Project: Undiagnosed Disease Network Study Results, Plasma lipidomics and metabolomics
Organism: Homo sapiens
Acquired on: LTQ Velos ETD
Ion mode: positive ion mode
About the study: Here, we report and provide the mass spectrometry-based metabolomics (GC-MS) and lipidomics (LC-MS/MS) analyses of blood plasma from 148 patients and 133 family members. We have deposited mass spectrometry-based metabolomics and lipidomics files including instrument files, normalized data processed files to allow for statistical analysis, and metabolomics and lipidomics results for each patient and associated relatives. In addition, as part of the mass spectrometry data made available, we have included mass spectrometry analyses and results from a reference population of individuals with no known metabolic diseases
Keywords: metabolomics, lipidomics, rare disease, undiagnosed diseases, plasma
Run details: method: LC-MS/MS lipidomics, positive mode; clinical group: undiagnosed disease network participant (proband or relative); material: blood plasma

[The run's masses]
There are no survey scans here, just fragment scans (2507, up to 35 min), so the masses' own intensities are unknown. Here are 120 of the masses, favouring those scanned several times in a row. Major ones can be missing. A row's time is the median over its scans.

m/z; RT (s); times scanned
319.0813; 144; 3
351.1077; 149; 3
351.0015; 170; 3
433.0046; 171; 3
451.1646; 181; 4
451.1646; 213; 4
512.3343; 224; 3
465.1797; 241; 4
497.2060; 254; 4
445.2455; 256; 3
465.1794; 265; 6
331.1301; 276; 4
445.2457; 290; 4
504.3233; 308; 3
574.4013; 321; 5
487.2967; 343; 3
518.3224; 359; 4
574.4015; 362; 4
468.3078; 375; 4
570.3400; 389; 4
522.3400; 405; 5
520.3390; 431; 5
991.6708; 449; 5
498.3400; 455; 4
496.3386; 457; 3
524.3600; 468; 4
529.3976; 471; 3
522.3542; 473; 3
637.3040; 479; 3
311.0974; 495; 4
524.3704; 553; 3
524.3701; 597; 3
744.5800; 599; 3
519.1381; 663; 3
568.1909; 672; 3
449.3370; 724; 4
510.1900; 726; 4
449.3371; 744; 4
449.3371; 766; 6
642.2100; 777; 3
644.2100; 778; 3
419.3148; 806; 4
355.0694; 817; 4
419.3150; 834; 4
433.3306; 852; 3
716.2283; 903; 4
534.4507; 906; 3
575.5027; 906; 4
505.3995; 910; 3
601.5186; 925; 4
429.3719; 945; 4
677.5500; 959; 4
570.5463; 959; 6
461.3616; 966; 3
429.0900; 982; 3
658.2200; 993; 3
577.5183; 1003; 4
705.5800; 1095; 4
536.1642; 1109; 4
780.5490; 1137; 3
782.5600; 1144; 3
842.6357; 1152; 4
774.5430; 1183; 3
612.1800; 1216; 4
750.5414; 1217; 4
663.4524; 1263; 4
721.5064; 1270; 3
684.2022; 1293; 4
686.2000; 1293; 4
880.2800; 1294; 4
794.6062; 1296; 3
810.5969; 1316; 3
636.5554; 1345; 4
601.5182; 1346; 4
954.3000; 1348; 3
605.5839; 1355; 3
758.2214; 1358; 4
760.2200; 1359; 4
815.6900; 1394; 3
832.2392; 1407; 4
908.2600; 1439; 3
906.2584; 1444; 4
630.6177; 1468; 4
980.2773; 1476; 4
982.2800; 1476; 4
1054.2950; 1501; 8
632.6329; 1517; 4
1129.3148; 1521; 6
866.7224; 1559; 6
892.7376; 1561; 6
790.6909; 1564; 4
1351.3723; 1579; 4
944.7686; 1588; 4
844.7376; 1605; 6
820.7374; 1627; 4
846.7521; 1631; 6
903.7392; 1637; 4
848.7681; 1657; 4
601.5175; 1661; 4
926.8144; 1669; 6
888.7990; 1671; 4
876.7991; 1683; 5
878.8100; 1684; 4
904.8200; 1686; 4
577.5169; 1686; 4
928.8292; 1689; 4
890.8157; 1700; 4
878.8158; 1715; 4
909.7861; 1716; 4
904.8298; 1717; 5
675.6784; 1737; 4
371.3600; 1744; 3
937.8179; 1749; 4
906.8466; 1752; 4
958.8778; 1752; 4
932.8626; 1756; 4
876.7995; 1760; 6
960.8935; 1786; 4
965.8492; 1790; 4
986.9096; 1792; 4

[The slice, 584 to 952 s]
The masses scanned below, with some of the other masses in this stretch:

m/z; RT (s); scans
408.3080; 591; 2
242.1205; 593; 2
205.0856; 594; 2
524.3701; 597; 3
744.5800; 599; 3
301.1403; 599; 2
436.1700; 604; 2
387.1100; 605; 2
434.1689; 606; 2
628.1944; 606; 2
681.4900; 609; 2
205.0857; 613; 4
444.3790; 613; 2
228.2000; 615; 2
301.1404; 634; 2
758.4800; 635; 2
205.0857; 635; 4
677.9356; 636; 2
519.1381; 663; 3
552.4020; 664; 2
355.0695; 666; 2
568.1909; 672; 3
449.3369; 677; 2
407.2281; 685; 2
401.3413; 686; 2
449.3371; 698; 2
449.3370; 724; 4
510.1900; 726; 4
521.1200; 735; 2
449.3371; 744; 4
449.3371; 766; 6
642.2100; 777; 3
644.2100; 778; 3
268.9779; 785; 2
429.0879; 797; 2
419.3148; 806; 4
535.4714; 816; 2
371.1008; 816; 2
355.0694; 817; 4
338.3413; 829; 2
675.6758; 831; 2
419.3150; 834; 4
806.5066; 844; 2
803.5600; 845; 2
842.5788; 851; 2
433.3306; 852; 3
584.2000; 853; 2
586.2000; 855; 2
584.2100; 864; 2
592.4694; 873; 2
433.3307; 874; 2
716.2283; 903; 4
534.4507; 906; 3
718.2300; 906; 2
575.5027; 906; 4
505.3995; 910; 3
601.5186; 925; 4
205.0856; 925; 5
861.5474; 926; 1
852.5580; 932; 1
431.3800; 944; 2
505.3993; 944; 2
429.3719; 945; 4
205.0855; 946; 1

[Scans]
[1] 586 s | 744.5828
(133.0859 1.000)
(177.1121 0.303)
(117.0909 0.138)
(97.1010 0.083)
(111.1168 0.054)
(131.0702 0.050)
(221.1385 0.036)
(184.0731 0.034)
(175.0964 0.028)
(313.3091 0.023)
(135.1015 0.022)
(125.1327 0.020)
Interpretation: [M+NH4]+ of C38H78O12; a weak lead is CCCCCCCCCCCCCCCCOCCOCCOCCOCCOCCOCCOCCOCCOCCOCCOCCO or something close to it. Likely class: Organooxygen compounds. A better scan would help confirm this.

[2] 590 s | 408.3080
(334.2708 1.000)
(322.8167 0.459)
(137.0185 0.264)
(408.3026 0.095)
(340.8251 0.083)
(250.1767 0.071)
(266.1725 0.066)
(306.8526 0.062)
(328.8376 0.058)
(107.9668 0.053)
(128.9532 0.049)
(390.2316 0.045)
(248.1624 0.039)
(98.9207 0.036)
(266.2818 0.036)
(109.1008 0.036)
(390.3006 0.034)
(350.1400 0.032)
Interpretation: Ion formula probably C22H43NNaO4+. This ion alone may not settle the call.

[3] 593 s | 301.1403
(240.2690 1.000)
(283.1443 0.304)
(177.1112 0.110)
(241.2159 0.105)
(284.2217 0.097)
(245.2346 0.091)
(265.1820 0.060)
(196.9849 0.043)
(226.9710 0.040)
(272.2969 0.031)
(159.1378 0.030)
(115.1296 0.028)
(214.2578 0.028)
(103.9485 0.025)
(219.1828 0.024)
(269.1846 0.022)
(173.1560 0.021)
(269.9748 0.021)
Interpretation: Ion formula probably C16H22NaO4+. A better scan would help confirm this.

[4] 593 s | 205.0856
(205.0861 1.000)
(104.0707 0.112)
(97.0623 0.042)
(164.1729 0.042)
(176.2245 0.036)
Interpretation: Ion formula probably C12H13O3+. A better scan would help confirm this.

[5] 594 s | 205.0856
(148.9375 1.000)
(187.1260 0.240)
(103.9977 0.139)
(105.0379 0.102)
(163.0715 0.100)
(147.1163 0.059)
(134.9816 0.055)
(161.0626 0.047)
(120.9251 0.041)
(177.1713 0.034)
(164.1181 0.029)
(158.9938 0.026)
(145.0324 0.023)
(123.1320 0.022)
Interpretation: Ion formula probably C12H13O3+. A better scan would help confirm this. Some main peaks are unassigned, so the spectrum may be mixed.

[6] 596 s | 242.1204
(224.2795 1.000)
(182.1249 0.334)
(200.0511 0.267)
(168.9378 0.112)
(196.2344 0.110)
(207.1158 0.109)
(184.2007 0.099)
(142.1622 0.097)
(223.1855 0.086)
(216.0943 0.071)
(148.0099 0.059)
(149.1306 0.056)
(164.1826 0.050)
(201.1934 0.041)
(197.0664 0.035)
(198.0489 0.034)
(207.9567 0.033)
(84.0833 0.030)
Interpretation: Ion formula probably C12H20NO2S+. A better scan would help confirm this. Some main peaks are unassigned, so the spectrum may be mixed.

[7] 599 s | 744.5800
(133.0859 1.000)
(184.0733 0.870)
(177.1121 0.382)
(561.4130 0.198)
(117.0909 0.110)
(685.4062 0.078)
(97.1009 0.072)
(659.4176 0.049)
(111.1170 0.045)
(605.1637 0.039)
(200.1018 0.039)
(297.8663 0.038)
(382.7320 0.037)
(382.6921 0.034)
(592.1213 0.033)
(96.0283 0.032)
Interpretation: Fragments with one fitting formula: 133.0859 C6H13O3+, 117.0909 C6H13O2+, 97.1009 C7H13+.

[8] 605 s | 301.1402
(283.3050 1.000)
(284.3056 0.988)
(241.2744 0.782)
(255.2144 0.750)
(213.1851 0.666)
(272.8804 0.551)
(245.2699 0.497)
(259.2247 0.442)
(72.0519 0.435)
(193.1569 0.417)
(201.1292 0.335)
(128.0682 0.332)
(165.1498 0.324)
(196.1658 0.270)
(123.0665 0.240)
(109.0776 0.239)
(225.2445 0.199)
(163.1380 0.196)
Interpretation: Ion formula probably C16H22NaO4+.

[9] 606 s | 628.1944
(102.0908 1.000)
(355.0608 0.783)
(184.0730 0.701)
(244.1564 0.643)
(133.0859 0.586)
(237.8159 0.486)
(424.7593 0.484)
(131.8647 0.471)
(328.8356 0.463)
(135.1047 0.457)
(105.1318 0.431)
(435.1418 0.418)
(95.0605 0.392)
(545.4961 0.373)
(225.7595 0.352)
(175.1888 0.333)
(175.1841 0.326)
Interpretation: Reads as siloxane background ion. A better scan would help confirm this.

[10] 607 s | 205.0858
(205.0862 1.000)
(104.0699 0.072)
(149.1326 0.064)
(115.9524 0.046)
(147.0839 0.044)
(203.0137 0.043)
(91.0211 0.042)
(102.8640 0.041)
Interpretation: Ion formula probably C12H13O3+. A better scan would help confirm this.

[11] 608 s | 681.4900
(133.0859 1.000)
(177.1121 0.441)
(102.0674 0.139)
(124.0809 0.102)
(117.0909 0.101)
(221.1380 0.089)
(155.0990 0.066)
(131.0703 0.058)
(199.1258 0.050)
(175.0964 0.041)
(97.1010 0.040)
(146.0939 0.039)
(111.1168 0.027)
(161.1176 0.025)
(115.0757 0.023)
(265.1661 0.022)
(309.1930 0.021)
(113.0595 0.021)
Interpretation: Fragments with one fitting formula: 133.0859 C6H13O3+, 131.0703 C6H11O3+, 117.0909 C6H13O2+.

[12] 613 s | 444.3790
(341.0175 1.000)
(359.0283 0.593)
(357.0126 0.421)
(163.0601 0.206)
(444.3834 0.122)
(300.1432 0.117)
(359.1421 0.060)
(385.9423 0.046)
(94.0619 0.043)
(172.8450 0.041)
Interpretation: Reads as siloxane background ion.

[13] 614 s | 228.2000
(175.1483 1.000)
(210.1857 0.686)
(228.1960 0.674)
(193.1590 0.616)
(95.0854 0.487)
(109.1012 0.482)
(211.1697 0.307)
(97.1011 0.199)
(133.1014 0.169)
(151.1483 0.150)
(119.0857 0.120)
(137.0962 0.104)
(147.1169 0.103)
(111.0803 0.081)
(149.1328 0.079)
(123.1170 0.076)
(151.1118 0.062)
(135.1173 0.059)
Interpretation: No confident match or formula.

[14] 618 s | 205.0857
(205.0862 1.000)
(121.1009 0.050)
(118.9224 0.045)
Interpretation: Ion formula probably C12H13O3+. A better scan would help confirm this.
Candidates for C12H12O3 [M+H]+, with the chance of each: 8% 3-(4-ethoxy-3-methoxyphenyl)prop-2-ynal, CCOc1ccc(C#CC=O)cc1OC; 5% 7-hydroxy-2,3-dimethyl-4H-chromene-4-carbaldehyde, CC1=C(C)C(C=O)c2ccc(O)cc2O1; 87% not listed

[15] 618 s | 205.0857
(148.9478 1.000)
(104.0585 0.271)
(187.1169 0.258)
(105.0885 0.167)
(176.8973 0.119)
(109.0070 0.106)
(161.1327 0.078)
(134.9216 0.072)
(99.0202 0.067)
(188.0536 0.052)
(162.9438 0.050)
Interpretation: Ion formula probably C12H13O3+. A better scan would help confirm this. Some main peaks are unassigned, so the spectrum may be mixed.

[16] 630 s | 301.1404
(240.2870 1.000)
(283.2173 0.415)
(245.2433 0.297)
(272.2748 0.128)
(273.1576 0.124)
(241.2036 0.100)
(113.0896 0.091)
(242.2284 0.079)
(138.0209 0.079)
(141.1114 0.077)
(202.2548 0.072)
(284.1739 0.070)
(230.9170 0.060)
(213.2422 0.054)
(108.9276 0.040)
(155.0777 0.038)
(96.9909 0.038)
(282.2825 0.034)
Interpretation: The ion is C16H22NaO4+. This ion alone may not settle the call.

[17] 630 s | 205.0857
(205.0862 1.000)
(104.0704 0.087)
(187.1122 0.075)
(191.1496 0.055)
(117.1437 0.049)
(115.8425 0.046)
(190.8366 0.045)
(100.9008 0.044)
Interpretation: Ion formula probably C12H13O3+. A better scan would help confirm this.

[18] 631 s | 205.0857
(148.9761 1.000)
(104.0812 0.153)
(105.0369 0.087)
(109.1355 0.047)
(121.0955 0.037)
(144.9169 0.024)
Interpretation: Ion formula probably C12H13O3+. A better scan would help confirm this. Some main peaks are unassigned, so the spectrum may be mixed.

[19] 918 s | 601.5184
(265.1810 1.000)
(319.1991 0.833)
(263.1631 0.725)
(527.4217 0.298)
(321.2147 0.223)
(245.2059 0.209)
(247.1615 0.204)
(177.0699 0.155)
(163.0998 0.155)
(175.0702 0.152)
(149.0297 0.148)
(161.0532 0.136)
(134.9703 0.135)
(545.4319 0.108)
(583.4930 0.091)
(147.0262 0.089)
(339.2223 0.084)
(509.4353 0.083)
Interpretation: Ion formula probably C39H69O4+.

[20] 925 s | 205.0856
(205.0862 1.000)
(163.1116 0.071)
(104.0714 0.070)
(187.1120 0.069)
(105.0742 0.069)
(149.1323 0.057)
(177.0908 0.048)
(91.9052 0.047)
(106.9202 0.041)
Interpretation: Precursor loses CO to 177.0908. Ion formula probably C12H13O3+. A better scan would help confirm this.

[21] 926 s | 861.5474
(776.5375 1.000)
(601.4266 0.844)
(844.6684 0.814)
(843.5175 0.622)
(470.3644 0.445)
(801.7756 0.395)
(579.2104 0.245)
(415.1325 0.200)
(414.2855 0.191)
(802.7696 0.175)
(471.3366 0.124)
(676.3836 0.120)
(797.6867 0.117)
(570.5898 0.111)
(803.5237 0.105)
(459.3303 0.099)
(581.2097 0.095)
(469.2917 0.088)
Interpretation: Ion formula probably C45H82O13P+. This ion alone may not settle the call.

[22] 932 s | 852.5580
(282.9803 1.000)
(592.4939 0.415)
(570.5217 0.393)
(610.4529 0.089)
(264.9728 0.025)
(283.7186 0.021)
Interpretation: Ion formula probably C43H83NO13P+. This ion alone may not settle the call.

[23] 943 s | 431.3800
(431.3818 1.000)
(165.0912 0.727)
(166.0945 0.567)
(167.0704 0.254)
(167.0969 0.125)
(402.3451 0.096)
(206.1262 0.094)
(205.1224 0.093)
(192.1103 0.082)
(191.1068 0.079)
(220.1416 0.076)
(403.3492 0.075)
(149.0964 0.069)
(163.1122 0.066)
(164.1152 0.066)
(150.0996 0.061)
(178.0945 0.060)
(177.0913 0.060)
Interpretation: Precursor loses C2H4 to 403.3492. Fragments with one fitting formula: 167.0704 C9H11O3+, 165.0912 C10H13O2+, 163.1122 C11H15O+, 149.0964 C10H13O+.

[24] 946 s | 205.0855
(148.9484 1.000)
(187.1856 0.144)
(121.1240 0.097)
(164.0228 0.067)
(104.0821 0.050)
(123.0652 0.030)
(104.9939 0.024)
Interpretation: Ion formula probably C12H13O3+. Some main peaks are unassigned, so the spectrum may be mixed.

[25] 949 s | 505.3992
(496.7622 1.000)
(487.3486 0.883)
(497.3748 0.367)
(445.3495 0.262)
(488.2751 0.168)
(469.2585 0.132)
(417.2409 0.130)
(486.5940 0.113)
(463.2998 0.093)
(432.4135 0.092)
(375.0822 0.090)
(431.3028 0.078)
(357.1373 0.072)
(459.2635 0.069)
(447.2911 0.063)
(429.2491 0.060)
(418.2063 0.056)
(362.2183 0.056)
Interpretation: Ion formula probably C30H53N2O4+. A better scan would help confirm this. Some main peaks are unassigned, so the spectrum may be mixed.

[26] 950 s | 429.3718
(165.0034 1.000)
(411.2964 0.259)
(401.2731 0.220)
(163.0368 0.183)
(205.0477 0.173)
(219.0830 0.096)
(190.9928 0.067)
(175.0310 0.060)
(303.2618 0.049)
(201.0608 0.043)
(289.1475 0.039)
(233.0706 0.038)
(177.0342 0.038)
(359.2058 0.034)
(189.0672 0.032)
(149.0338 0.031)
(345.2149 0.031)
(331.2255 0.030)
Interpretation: The ion is C29H49O2+. A better scan would help confirm this. Some main peaks are unassigned, so the spectrum may be mixed.

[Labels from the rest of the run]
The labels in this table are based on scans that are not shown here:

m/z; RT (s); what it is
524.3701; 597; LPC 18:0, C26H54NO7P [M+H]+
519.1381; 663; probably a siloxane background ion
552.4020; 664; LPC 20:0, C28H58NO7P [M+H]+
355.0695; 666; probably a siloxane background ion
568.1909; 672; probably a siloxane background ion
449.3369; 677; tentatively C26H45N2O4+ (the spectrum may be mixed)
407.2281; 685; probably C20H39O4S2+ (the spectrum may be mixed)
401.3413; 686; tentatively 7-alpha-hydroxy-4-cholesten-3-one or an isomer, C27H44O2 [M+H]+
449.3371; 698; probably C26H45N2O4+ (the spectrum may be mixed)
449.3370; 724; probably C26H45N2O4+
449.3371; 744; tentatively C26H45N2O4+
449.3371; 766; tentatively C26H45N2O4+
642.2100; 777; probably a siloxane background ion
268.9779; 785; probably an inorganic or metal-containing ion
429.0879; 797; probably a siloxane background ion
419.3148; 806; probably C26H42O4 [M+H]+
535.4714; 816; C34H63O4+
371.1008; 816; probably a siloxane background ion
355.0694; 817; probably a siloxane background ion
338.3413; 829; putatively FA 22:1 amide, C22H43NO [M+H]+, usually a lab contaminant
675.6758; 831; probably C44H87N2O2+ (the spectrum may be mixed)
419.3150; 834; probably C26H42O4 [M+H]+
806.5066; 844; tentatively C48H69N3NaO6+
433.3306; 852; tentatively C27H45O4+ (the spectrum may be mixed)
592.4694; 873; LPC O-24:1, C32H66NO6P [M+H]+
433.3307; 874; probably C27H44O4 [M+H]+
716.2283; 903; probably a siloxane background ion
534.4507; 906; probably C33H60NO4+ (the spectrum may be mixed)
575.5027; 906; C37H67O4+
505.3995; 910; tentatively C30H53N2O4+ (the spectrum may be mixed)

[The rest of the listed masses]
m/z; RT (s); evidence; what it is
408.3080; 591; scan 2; tentatively C22H43NNaO4+
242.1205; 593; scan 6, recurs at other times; tentatively C12H20NO2S+ (the spectrum may be mixed) (perhaps background, or a peak's tail)
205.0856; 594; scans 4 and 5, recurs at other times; tentatively C12H13O3+ (perhaps background, or a peak's tail)
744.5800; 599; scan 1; tentatively CCCCCCCCCCCCCCCCOCCOCCOCCOCCOCCOCCOCCOCCOCCOCCOCCO or an isomer, C38H78O12 [M+NH4]+, usually a lab contaminant
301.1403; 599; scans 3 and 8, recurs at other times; tentatively C16H22NaO4+ (perhaps background, or a peak's tail)
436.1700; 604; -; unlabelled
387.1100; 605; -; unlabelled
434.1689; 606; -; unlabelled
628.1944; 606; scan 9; probably a siloxane background ion
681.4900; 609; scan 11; unlabelled
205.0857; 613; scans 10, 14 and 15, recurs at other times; tentatively C12H13O3+ (perhaps background, or a peak's tail)
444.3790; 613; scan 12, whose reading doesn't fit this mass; unlabelled
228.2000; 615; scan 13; unlabelled
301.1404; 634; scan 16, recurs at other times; probably C16H22NaO4+ (perhaps background, or a peak's tail)
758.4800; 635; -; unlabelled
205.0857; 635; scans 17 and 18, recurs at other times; tentatively C12H13O3+ (perhaps background, or a peak's tail)
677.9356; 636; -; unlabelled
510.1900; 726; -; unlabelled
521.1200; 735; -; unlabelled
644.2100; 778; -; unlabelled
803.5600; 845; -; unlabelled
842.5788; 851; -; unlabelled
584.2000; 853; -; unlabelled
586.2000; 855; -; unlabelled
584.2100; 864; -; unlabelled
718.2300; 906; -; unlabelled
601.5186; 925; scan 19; tentatively C39H69O4+
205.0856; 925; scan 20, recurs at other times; tentatively C12H13O3+ (perhaps background, or a peak's tail)
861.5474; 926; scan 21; tentatively C45H82O13P+
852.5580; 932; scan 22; tentatively C43H83NO13P+
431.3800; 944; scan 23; unlabelled
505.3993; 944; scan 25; tentatively C30H53N2O4+ (the spectrum may be mixed)
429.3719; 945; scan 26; probably C29H49O2+ (the spectrum may be mixed)
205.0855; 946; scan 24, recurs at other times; tentatively C12H13O3+ (the spectrum may be mixed) (perhaps background, or a peak's tail)